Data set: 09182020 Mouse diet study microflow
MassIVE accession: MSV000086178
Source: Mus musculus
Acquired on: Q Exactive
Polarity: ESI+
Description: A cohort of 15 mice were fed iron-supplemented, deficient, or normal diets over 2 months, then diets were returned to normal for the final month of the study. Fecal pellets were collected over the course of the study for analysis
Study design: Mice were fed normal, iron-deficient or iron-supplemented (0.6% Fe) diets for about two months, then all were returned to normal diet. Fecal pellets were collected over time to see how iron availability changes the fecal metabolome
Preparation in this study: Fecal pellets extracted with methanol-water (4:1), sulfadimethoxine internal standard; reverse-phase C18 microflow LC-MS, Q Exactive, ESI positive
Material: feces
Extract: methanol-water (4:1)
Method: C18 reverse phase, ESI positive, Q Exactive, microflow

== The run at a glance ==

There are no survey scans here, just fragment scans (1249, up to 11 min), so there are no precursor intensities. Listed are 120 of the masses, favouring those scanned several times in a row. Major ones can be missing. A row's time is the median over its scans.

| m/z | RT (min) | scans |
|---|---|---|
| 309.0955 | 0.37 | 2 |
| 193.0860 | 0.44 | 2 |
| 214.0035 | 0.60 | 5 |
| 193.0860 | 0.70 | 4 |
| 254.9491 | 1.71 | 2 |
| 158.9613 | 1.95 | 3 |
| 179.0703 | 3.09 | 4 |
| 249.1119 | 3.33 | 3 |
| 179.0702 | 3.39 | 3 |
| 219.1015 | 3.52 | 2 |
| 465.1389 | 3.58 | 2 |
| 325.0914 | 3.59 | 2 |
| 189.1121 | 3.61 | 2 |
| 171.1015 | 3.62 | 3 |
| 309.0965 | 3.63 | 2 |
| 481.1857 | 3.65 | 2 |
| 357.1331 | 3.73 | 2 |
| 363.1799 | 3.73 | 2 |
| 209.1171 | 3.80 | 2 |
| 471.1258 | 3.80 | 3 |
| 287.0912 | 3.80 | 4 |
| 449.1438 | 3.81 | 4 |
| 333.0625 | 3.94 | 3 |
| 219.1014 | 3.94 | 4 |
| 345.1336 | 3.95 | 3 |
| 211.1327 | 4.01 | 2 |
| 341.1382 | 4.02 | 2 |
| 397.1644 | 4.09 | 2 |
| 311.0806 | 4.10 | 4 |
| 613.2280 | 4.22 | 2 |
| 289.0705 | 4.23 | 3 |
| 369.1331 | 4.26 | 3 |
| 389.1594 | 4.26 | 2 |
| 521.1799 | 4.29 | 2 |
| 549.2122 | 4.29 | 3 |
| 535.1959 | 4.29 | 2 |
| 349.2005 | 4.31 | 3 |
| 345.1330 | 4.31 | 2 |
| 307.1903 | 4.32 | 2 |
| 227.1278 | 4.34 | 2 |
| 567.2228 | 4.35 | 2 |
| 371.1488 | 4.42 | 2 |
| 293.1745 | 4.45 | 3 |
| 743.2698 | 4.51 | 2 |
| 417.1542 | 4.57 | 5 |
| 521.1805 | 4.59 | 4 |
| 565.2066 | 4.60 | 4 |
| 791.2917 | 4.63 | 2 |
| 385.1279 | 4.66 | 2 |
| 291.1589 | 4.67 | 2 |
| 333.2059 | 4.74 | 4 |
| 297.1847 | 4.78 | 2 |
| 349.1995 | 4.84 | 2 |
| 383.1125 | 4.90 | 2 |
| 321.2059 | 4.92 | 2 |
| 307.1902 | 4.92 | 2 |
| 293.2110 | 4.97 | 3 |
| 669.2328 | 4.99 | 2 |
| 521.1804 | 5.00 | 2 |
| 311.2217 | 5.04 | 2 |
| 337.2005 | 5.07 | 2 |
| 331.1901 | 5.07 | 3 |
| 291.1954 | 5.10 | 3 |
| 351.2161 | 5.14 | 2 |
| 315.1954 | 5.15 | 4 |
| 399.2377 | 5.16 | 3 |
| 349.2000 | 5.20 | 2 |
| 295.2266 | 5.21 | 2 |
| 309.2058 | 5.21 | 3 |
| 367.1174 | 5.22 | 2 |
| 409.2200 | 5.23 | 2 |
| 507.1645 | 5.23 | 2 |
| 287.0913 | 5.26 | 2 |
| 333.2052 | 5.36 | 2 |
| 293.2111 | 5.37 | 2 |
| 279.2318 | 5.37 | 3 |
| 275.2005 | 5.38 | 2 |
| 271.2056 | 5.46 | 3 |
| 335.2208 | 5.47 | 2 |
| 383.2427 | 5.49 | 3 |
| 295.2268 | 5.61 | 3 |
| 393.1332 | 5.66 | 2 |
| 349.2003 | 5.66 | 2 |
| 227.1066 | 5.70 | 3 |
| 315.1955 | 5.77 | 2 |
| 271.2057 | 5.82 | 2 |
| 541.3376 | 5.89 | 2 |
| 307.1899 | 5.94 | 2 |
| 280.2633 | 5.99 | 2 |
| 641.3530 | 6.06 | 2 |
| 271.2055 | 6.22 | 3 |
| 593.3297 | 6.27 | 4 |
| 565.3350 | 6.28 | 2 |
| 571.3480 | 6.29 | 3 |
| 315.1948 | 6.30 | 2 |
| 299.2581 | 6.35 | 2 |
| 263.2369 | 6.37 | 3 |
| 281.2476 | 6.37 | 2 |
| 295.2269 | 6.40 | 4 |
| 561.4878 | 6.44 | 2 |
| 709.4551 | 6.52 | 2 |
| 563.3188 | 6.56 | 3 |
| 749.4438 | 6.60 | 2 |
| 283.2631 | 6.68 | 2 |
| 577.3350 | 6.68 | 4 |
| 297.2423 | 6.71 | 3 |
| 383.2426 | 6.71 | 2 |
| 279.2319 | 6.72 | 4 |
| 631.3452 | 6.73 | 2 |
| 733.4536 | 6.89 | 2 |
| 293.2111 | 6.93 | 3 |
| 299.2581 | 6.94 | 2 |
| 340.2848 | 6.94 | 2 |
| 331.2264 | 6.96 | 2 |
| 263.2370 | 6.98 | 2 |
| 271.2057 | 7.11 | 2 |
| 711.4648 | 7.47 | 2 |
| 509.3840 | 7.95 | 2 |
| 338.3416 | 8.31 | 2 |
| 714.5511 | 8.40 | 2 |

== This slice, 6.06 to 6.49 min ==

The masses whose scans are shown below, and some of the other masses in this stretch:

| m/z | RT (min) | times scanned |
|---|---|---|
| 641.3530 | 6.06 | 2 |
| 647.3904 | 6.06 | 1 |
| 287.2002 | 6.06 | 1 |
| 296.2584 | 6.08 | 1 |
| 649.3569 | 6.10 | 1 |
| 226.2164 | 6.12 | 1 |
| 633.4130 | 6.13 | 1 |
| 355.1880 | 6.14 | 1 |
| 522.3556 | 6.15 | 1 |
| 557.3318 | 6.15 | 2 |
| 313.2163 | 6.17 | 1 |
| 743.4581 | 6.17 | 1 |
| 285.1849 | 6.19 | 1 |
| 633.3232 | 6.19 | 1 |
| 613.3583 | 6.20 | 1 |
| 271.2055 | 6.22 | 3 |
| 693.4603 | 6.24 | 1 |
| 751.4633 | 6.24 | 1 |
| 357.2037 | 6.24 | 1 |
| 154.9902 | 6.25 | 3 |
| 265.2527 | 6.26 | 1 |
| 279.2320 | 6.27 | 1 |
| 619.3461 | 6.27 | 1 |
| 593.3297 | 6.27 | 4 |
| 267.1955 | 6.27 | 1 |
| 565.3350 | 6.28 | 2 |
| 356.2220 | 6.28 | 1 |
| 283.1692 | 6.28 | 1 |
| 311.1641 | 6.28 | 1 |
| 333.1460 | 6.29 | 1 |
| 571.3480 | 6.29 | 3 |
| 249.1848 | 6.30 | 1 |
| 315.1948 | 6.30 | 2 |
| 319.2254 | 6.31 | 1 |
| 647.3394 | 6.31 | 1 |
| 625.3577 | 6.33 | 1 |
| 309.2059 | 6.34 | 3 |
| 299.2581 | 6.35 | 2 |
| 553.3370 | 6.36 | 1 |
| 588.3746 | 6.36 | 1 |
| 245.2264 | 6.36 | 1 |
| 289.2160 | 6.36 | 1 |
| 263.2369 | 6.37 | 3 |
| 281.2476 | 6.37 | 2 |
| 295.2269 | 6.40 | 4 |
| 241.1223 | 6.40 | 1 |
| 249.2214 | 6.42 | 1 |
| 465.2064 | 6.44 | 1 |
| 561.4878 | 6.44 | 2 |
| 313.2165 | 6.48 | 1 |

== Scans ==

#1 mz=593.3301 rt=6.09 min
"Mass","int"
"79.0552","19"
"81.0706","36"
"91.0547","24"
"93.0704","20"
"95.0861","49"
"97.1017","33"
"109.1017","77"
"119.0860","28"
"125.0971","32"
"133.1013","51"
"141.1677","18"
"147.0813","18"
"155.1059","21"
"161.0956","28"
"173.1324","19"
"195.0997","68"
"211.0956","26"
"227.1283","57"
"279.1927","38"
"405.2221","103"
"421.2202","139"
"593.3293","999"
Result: Best ion formula, uncertain: C30H50NaO10+.
Assigned peaks: 593.3293 C30H50NaO10+ precursor; 421.2202 C21H34NaO7+; 227.1283 C12H19O4+; 195.0997 C9H16NaO3+; 173.1324 C13H17+; 161.0956 C11H13O+; 147.0813 C10H11O+; 133.1013 C10H13+; 125.0971 C8H13O+; 119.0860 C9H11+; 109.1017 C8H13+; 97.1017 C7H13+; 95.0861 C7H11+; 93.0704 C7H9+; 91.0547 C7H7+; 81.0706 C6H9+; 79.0552 C6H7+

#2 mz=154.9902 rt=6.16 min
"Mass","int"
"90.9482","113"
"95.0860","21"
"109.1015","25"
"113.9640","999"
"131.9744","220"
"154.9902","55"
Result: Reads as inorganic or metal-containing ion. Estimated probability 0.80.

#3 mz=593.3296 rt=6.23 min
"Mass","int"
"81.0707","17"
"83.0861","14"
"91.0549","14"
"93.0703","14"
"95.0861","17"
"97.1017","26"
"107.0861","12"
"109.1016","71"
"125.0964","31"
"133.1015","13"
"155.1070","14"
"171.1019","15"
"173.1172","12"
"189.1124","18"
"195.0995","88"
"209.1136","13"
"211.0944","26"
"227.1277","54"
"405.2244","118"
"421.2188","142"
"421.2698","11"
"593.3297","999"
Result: Best ion formula, uncertain: C30H50NaO10+. Estimated probability 0.78.
Assigned peaks: 593.3297 C30H50NaO10+ precursor; 227.1277 C12H19O4+; 211.0944 C9H16NaO4+; 195.0995 C9H16NaO3+; 189.1124 C9H17O4+; 173.1172 C9H17O3+; 171.1019 C9H15O3+; 155.1070 C9H15O2+; 133.1015 C10H13+; 125.0964 C8H13O+; 109.1016 C8H13+; 107.0861 C8H11+; 97.1017 C7H13+; 95.0861 C7H11+; 93.0703 C7H9+; 91.0549 C7H7+; 83.0861 C6H11+; 81.0707 C6H9+

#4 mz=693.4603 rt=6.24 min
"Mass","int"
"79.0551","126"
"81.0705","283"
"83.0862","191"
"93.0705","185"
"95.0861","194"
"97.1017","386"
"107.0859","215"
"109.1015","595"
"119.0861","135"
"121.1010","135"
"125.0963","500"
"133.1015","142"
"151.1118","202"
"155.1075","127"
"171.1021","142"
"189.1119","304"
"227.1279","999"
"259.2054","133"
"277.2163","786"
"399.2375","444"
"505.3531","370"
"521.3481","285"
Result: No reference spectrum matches. Candidate ion formulas, none certain: C38H66N2O7P+ 0.58. If right, neutral C38H65N2O7P, [M+H]+. Assuming C38H66N2O7P+: assigned ions: 277.2163 C18H29O2+, 259.2054 C18H27O+, 227.1279 C12H19O4+, 189.1119 C9H17O4+, 171.1021 C9H15O3+, 155.1075 C9H15O2+, 151.1118 C10H15O+, 133.1015 C10H13+, 125.0963 C8H13O+, 121.1010 C9H13+, 119.0861 C9H11+, 109.1015 C8H13+, 107.0859 C8H11+, 97.1017 C7H13+, 95.0861 C7H11+, 93.0705 C7H9+, 83.0862 C6H11+, 81.0705 C6H9+, 79.0551 C6H7+.

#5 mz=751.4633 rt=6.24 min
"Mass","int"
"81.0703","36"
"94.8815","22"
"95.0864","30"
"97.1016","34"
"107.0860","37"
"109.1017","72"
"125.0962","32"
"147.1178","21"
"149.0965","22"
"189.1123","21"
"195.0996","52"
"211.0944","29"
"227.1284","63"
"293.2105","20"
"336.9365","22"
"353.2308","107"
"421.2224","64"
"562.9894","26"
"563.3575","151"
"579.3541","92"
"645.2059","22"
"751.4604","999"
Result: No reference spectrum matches. No formula scored well. Low-mass fragments fit 149.0965 C10H13O+, 125.0962 C8H13O+, 109.1017 C8H13+, 107.0860 C8H11+, 97.1016 C7H13+, 81.0703 C6H9+.

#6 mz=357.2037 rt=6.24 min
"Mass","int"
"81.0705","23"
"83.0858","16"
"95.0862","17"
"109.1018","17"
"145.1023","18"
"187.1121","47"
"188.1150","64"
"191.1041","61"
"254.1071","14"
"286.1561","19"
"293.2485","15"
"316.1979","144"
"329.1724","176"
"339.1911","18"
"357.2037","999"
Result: Best ion formula, uncertain: C20H30NaO4+. This spectrum alone may not be enough to confirm it. Estimated probability 0.63.
Assigned peaks: 357.2037 C20H30NaO4+ precursor; 329.1724 C18H26NaO4+ (loss of C2H4); 191.1041 C10H16NaO2+; 187.1121 C13H15O+; 145.1023 C11H13+; 109.1018 C8H13+; 95.0862 C7H11+; 83.0858 C6H11+; 81.0705 C6H9+
Chance of each structure for C20H30O4 [M+Na]+: CC=C(C)C(=O)OC1C=C(C(=O)O)CCC=C(C)CCCC1(C)C (0.13); Lapidine, CC=C(C)C(=O)OC1CC(C)=CC(=O)C2(C)CCC(O)(C(C)C)C12 (0.04); something else (0.83)

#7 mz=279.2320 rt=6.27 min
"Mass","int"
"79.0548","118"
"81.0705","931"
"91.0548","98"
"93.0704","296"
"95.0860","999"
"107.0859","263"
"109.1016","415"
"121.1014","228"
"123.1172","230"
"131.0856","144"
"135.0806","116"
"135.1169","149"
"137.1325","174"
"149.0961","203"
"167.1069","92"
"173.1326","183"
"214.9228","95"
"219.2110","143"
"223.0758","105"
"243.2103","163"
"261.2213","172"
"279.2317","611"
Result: Probably FA 18:3, C18H30O2, as [M+H]+. Estimated probability 0.82.
Assigned peaks: 279.2317 C18H31O2+ precursor; 261.2213 C18H29O+ (loss of H2O); 243.2103 C18H27+ (loss of 2 H2O); 219.2110 C16H27+ (loss of C2H4O2); 167.1069 C10H15O2+; 149.0961 C10H13O+; 137.1325 C10H17+; 135.1169 C10H15+; 135.0806 C9H11O+; 131.0856 C10H11+; 123.1172 C9H15+; 121.1014 C9H13+; 109.1016 C8H13+; 107.0859 C8H11+; 95.0860 C7H11+; 93.0704 C7H9+; 91.0548 C7H7+; 81.0705 C6H9+; 79.0548 C6H7+

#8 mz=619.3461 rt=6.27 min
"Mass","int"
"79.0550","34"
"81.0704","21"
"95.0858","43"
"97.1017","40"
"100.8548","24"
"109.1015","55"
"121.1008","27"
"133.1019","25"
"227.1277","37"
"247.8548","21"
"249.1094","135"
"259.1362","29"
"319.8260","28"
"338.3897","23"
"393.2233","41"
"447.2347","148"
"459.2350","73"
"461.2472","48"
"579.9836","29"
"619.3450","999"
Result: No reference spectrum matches. No formula scored well. Low-mass fragments fit 133.1019 C10H13+, 109.1015 C8H13+, 97.1017 C7H13+, 95.0858 C7H11+, 81.0704 C6H9+.

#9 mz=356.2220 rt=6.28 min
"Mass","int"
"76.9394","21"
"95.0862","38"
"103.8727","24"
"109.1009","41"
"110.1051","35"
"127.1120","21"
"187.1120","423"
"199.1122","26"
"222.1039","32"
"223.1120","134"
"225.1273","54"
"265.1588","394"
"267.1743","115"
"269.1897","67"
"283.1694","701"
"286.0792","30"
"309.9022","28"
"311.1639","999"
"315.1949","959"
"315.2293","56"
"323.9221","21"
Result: Composition C22H30NO3+; not identified further. Another ion of the same compound would help confirm this. Estimated probability 0.93.
Assigned peaks: 311.1639 C20H23O3+ (loss of C2H7N); 283.1694 C19H23O2+ (loss of C3H7NO); 269.1897 C19H25O+ (loss of C3H5NO2); 267.1743 C19H23O+ (loss of C3H7NO2); 265.1588 C19H21O+ (loss of C3H9NO2); 225.1273 C16H17O+; 223.1120 C16H15O+; 187.1120 C13H15O+; 109.1009 C8H13+

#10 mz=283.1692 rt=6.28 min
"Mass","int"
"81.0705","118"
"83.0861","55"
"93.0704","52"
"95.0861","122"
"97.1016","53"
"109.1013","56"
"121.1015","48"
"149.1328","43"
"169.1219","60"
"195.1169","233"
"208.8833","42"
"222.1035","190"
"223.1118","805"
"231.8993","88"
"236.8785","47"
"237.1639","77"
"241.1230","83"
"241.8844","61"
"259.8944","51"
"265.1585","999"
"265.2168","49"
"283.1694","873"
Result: Composition C19H23O2+; not identified further. Estimated probability 1.00.
Assigned peaks: 283.1694 C19H23O2+ precursor; 265.1585 C19H21O+ (loss of H2O); 241.1230 C16H17O2+ (loss of C3H6); 237.1639 C18H21+ (loss of CH2O2); 223.1118 C16H15O+ (loss of C3H8O); 222.1035 C16H14O+•; 195.1169 C15H15+ (loss of C4H8O2); 169.1219 C10H17O2+; 149.1328 C11H17+; 121.1015 C9H13+; 109.1013 C8H13+; 97.1016 C7H13+; 95.0861 C7H11+; 93.0704 C7H9+; 83.0861 C6H11+; 81.0705 C6H9+

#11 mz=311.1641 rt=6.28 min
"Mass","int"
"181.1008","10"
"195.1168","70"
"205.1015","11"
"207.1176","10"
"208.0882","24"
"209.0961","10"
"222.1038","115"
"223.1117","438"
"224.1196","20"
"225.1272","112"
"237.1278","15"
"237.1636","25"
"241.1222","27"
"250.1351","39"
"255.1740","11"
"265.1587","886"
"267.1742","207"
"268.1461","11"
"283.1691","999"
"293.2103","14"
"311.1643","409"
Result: Composition C20H23O3+; not identified further. Estimated probability 0.97.
Assigned peaks: 311.1643 C20H23O3+ precursor; 283.1691 C19H23O2+ (loss of CO); 267.1742 C19H23O+ (loss of CO2); 265.1587 C19H21O+ (loss of CH2O2); 225.1272 C16H17O+ (loss of C4H6O2); 223.1117 C16H15O+ (loss of C4H8O2); 222.1038 C16H14O+•; 195.1168 C15H15+

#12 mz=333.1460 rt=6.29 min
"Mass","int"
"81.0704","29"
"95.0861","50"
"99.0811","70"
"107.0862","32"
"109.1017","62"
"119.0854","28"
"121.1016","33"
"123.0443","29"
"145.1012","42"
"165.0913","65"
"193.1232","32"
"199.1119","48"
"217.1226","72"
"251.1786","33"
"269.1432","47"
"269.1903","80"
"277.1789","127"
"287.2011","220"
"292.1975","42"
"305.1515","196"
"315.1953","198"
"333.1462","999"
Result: Composition C20H22NaO3+; not identified further. Another ion of the same compound would help confirm this. Estimated probability 0.95.
Assigned peaks: 333.1462 C20H22NaO3+ precursor; 305.1515 C19H22NaO2+ (loss of CO); 217.1226 C14H17O2+; 199.1119 C14H15O+; 193.1232 C12H17O2+; 165.0913 C10H13O2+; 145.1012 C11H13+; 123.0443 C7H7O2+; 121.1016 C9H13+; 119.0854 C9H11+; 109.1017 C8H13+; 107.0862 C8H11+; 99.0811 C6H11O+; 95.0861 C7H11+; 81.0704 C6H9+

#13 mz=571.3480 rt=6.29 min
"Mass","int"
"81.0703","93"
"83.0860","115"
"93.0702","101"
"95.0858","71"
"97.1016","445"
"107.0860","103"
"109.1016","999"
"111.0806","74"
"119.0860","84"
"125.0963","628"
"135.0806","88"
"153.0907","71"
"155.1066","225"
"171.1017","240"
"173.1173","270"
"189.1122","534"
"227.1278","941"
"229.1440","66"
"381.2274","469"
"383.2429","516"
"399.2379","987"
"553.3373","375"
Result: Best ion formula, uncertain: C30H51O10+.
Assigned peaks: 553.3373 C30H49O9+ (loss of H2O); 399.2379 C21H35O7+; 383.2429 C21H35O6+; 381.2274 C21H33O6+; 229.1440 C12H21O4+; 227.1278 C12H19O4+; 189.1122 C9H17O4+; 173.1173 C9H17O3+; 171.1017 C9H15O3+; 155.1066 C9H15O2+; 153.0907 C9H13O2+; 135.0806 C9H11O+; 125.0963 C8H13O+; 119.0860 C9H11+; 111.0806 C7H11O+; 109.1016 C8H13+; 107.0860 C8H11+; 97.1016 C7H13+; 95.0858 C7H11+; 93.0702 C7H9+; 83.0860 C6H11+; 81.0703 C6H9+

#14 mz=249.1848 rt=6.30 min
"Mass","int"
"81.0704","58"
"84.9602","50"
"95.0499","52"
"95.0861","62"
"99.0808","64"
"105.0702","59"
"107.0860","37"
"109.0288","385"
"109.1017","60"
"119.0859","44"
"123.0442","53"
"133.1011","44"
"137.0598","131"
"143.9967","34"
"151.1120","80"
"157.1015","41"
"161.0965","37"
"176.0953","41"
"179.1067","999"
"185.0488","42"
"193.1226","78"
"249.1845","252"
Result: Composition C16H25O2+; not identified further. Estimated probability 0.99.
Assigned peaks: 249.1845 C16H25O2+ precursor; 193.1226 C12H17O2+ (loss of C4H8); 179.1067 C11H15O2+ (loss of C5H10); 151.1120 C10H15O+ (loss of C6H10O); 137.0598 C8H9O2+; 133.1011 C10H13+; 123.0442 C7H7O2+; 119.0859 C9H11+; 109.1017 C8H13+; 109.0288 C6H5O2+; 105.0702 C8H9+; 99.0808 C6H11O+; 95.0861 C7H11+; 95.0499 C6H7O+; 81.0704 C6H9+

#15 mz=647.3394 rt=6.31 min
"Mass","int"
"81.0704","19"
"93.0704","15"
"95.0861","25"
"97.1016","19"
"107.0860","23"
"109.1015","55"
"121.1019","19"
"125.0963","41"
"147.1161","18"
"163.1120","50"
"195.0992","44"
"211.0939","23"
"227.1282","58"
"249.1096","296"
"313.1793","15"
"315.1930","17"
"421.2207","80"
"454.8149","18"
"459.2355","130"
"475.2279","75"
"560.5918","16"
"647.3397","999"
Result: Composition C33H52NaO11+; not identified further. Another ion of the same compound would help confirm this. Estimated probability 0.93.
Assigned peaks: 647.3397 C33H52NaO11+ precursor; 459.2355 C24H36NaO7+; 421.2207 C21H34NaO7+; 315.1930 C18H28NaO3+; 249.1096 C12H18NaO4+; 227.1282 C12H19O4+; 211.0939 C9H16NaO4+; 195.0992 C9H16NaO3+; 163.1120 C11H15O+; 125.0963 C8H13O+; 121.1019 C9H13+; 109.1015 C8H13+; 107.0860 C8H11+; 97.1016 C7H13+; 95.0861 C7H11+; 93.0704 C7H9+; 81.0704 C6H9+

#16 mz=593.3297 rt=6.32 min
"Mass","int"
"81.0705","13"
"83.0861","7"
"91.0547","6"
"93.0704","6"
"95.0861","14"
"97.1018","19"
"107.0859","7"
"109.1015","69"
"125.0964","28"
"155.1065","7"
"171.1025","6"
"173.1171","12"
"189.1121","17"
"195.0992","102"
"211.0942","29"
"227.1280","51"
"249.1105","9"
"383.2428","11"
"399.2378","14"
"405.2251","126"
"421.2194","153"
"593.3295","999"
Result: Best ion formula, uncertain: C30H50NaO10+.
Assigned peaks: 593.3295 C30H50NaO10+ precursor; 421.2194 C21H34NaO7+; 405.2251 C21H34NaO6+; 399.2378 C21H35O7+; 383.2428 C21H35O6+; 249.1105 C12H18NaO4+; 227.1280 C12H19O4+; 211.0942 C9H16NaO4+; 195.0992 C9H16NaO3+; 189.1121 C9H17O4+; 173.1171 C9H17O3+; 171.1025 C9H15O3+; 155.1065 C9H15O2+; 125.0964 C8H13O+; 109.1015 C8H13+; 107.0859 C8H11+; 97.1018 C7H13+; 95.0861 C7H11+; 93.0704 C7H9+; 91.0547 C7H7+; 83.0861 C6H11+; 81.0705 C6H9+

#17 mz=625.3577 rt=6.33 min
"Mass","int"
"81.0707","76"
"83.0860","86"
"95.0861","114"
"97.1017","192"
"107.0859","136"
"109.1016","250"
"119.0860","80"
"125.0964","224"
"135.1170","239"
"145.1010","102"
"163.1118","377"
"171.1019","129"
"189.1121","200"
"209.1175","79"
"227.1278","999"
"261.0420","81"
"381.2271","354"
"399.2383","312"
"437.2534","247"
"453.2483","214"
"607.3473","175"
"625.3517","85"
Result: Composition C33H53O11+; not identified further. Estimated probability 0.95.
Assigned peaks: 607.3473 C33H51O10+ (loss of H2O); 453.2483 C24H37O8+; 437.2534 C24H37O7+; 399.2383 C21H35O7+; 381.2271 C21H33O6+; 227.1278 C12H19O4+; 209.1175 C12H17O3+; 189.1121 C9H17O4+; 171.1019 C9H15O3+; 163.1118 C11H15O+; 145.1010 C11H13+; 135.1170 C10H15+; 125.0964 C8H13O+; 119.0860 C9H11+; 109.1016 C8H13+; 107.0859 C8H11+; 97.1017 C7H13+; 95.0861 C7H11+; 83.0860 C6H11+; 81.0707 C6H9+

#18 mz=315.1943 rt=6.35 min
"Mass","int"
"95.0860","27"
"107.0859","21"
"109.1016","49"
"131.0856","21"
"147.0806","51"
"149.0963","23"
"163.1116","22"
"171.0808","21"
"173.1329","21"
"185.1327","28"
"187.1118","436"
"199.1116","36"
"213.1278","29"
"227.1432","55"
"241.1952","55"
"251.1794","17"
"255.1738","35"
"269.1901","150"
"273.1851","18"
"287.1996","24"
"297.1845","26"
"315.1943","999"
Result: Tentative: 1,4a-dimethyl-9-oxo-7-propan-2-yl-3,4,10,10a-tetrahydro-2H-phenanthrene-1-carboxylic acid (C20H26O3, [M+H]+), CC(C)c1ccc2c(c1)C(=O)CC1C(C)(C(=O)O)CCCC21C, or a close isomer. Compound class: Lipids and lipid-like molecules / Prenol lipids.
Assigned peaks: 315.1943 C20H27O3+ precursor; 269.1901 C19H25O+ (loss of CH2O2); 251.1794 C19H23+ (loss of CH2O2 + H2O); 227.1432 C16H19O+ (loss of C4H8O2); 213.1278 C15H17O+; 199.1116 C14H15O+; 187.1118 C13H15O+; 173.1329 C13H17+; 171.0808 C12H11O+; 147.0806 C10H11O+; 131.0856 C10H11+

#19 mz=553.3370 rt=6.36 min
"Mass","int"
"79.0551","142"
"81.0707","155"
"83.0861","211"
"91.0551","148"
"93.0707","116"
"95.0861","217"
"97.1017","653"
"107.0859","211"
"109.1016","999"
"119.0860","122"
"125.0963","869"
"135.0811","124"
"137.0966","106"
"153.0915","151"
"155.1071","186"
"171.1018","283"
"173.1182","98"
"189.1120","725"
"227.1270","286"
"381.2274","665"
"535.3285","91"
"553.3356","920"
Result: Best ion formula, uncertain: C30H49O9+.
Assigned peaks: 553.3356 C30H49O9+ precursor; 535.3285 C30H47O8+ (loss of H2O); 381.2274 C21H33O6+; 189.1120 C9H17O4+; 173.1182 C9H17O3+; 171.1018 C9H15O3+; 155.1071 C9H15O2+; 153.0915 C9H13O2+; 137.0966 C9H13O+; 135.0811 C9H11O+; 125.0963 C8H13O+; 119.0860 C9H11+; 109.1016 C8H13+; 107.0859 C8H11+; 97.1017 C7H13+; 95.0861 C7H11+; 93.0707 C7H9+; 91.0551 C7H7+; 83.0861 C6H11+; 81.0707 C6H9+; 79.0551 C6H7+

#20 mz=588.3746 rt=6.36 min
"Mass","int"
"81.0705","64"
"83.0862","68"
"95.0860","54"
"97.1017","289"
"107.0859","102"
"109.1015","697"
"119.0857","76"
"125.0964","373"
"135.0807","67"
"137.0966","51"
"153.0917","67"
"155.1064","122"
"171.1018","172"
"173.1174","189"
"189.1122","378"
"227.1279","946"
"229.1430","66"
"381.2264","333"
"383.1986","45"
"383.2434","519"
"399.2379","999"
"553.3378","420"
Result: Best ion formula, uncertain: C30H54NO10+.
Assigned peaks: 553.3378 C30H49O9+ (loss of H2O + NH3); 399.2379 C21H35O7+; 383.2434 C21H35O6+; 229.1430 C12H21O4+; 227.1279 C12H19O4+; 189.1122 C9H17O4+; 173.1174 C9H17O3+; 171.1018 C9H15O3+; 155.1064 C9H15O2+; 153.0917 C9H13O2+; 137.0966 C9H13O+; 135.0807 C9H11O+; 125.0964 C8H13O+; 119.0857 C9H11+; 109.1015 C8H13+; 107.0859 C8H11+; 97.1017 C7H13+; 95.0860 C7H11+; 83.0862 C6H11+; 81.0705 C6H9+

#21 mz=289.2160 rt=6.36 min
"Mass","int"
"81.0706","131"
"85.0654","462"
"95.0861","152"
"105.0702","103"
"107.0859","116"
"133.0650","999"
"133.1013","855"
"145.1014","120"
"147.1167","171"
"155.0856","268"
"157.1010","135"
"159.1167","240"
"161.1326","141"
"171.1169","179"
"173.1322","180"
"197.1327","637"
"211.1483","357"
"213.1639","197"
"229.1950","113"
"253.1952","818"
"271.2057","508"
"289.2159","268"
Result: Ion C19H29O2+, likely [M+H]+ of C19H28O2; structure open. Estimated probability 0.85.
Assigned peaks: 289.2159 C19H29O2+ precursor; 271.2057 C19H27O+ (loss of H2O); 253.1952 C19H25+ (loss of 2 H2O); 229.1950 C17H25+ (loss of C2H4O2); 213.1639 C16H21+ (loss of C3H8O2); 211.1483 C16H19+; 173.1322 C13H17+; 171.1169 C13H15+; 161.1326 C12H17+; 159.1167 C12H15+; 157.1010 C12H13+; 155.0856 C12H11+; 147.1167 C11H15+; 145.1014 C11H13+; 133.1013 C10H13+; 133.0650 C9H9O+; 107.0859 C8H11+; 105.0702 C8H9+; 95.0861 C7H11+; 85.0654 C5H9O+; 81.0706 C6H9+

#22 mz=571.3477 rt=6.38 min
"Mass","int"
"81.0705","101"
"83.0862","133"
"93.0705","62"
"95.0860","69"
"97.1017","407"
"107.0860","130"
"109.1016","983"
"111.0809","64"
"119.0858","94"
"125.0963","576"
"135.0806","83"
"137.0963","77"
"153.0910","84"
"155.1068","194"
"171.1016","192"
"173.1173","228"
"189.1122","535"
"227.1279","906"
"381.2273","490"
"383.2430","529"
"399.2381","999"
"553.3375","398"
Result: Composition C30H51O10+; not identified further. Estimated probability 0.92.
Assigned peaks: 553.3375 C30H49O9+ (loss of H2O); 399.2381 C21H35O7+; 383.2430 C21H35O6+; 381.2273 C21H33O6+; 227.1279 C12H19O4+; 189.1122 C9H17O4+; 173.1173 C9H17O3+; 171.1016 C9H15O3+; 155.1068 C9H15O2+; 153.0910 C9H13O2+; 137.0963 C9H13O+; 135.0806 C9H11O+; 125.0963 C8H13O+; 119.0858 C9H11+; 111.0809 C7H11O+; 109.1016 C8H13+; 107.0860 C8H11+; 97.1017 C7H13+; 95.0860 C7H11+; 93.0705 C7H9+; 83.0862 C6H11+; 81.0705 C6H9+

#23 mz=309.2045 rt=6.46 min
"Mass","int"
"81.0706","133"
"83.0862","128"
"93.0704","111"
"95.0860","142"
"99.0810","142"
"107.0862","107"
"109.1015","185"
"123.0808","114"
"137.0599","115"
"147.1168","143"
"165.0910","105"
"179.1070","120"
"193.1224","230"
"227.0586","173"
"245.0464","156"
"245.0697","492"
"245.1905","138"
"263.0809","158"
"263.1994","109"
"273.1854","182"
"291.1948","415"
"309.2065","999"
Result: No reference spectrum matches. No formula scored well. Mass differences fit H2O to 291.1948, CH2O2 to 263.1994. Low-mass fragments fit 147.1168 C11H15+, 137.0599 C8H9O2+, 123.0808 C8H11O+, 109.1015 C8H13+, 107.0862 C8H11+, 99.0810 C6H11O+, 95.0860 C7H11+, 93.0704 C7H9+.

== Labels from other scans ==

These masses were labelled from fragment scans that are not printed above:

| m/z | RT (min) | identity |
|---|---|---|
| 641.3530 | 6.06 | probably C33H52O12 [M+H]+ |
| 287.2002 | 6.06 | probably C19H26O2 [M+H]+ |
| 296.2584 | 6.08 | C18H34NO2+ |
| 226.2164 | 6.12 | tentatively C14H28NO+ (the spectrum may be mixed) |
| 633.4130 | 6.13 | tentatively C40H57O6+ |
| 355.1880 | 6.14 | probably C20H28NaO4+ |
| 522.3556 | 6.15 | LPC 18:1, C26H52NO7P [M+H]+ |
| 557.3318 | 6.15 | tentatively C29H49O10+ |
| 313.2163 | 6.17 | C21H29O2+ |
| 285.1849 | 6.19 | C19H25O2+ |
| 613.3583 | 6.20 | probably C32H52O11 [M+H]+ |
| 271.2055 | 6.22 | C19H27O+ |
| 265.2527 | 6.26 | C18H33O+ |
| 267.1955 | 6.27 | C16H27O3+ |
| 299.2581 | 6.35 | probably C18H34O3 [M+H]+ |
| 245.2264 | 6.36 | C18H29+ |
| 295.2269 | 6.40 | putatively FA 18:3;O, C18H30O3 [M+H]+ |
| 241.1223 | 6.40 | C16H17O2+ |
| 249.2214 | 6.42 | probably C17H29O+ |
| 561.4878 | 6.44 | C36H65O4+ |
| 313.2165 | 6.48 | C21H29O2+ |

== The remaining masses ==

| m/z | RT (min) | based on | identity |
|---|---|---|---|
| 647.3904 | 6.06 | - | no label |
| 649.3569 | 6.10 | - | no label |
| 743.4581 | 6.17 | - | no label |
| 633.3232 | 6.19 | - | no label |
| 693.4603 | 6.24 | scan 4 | no label |
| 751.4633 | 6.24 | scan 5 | no label |
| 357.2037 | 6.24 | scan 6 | tentatively C20H30NaO4+ |
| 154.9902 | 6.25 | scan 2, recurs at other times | probably an inorganic or metal-containing ion (perhaps background, or a peak's tail) |
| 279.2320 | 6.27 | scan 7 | likely FA 18:3, C18H30O2 [M+H]+ |
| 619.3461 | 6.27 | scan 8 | no label |
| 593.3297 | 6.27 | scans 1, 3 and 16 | tentatively C30H50NaO10+ |
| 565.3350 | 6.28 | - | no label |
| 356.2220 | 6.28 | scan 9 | probably C22H30NO3+ |
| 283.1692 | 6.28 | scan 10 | C19H23O2+ |
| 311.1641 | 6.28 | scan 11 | C20H23O3+ |
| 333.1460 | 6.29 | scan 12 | probably C20H22NaO3+ |
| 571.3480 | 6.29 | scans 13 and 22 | tentatively C30H51O10+ |
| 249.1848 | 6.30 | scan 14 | C16H25O2+ |
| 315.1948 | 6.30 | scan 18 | tentatively 1,4a-dimethyl-9-oxo-7-propan-2-yl-3,4,10,10a-tetrahydro-2H-phenanthrene-1-carboxylic acid or an isomer, C20H26O3 [M+H]+ |
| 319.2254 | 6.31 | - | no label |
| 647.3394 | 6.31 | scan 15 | probably C33H52NaO11+ |
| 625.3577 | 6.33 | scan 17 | C33H53O11+ |
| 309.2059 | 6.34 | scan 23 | no label |
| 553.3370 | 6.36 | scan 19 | tentatively C30H49O9+ |
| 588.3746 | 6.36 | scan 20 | tentatively C30H54NO10+ |
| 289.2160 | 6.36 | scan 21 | probably C19H28O2 [M+H]+ |
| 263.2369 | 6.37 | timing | probably [M+H-2H2O]+ of the molecule that gives 299.2581 (C18H34O3) |
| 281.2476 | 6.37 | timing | probably [M+H-H2O]+ of the molecule that gives 299.2581 (C18H34O3) |
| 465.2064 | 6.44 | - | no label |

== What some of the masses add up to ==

- At 6.35 min, 3 masses probably come from one molecule, C18H34O3: 299.2581 [M+H]+, 281.2476 [M+H-H2O]+ and 263.2369 [M+H-2H2O]+.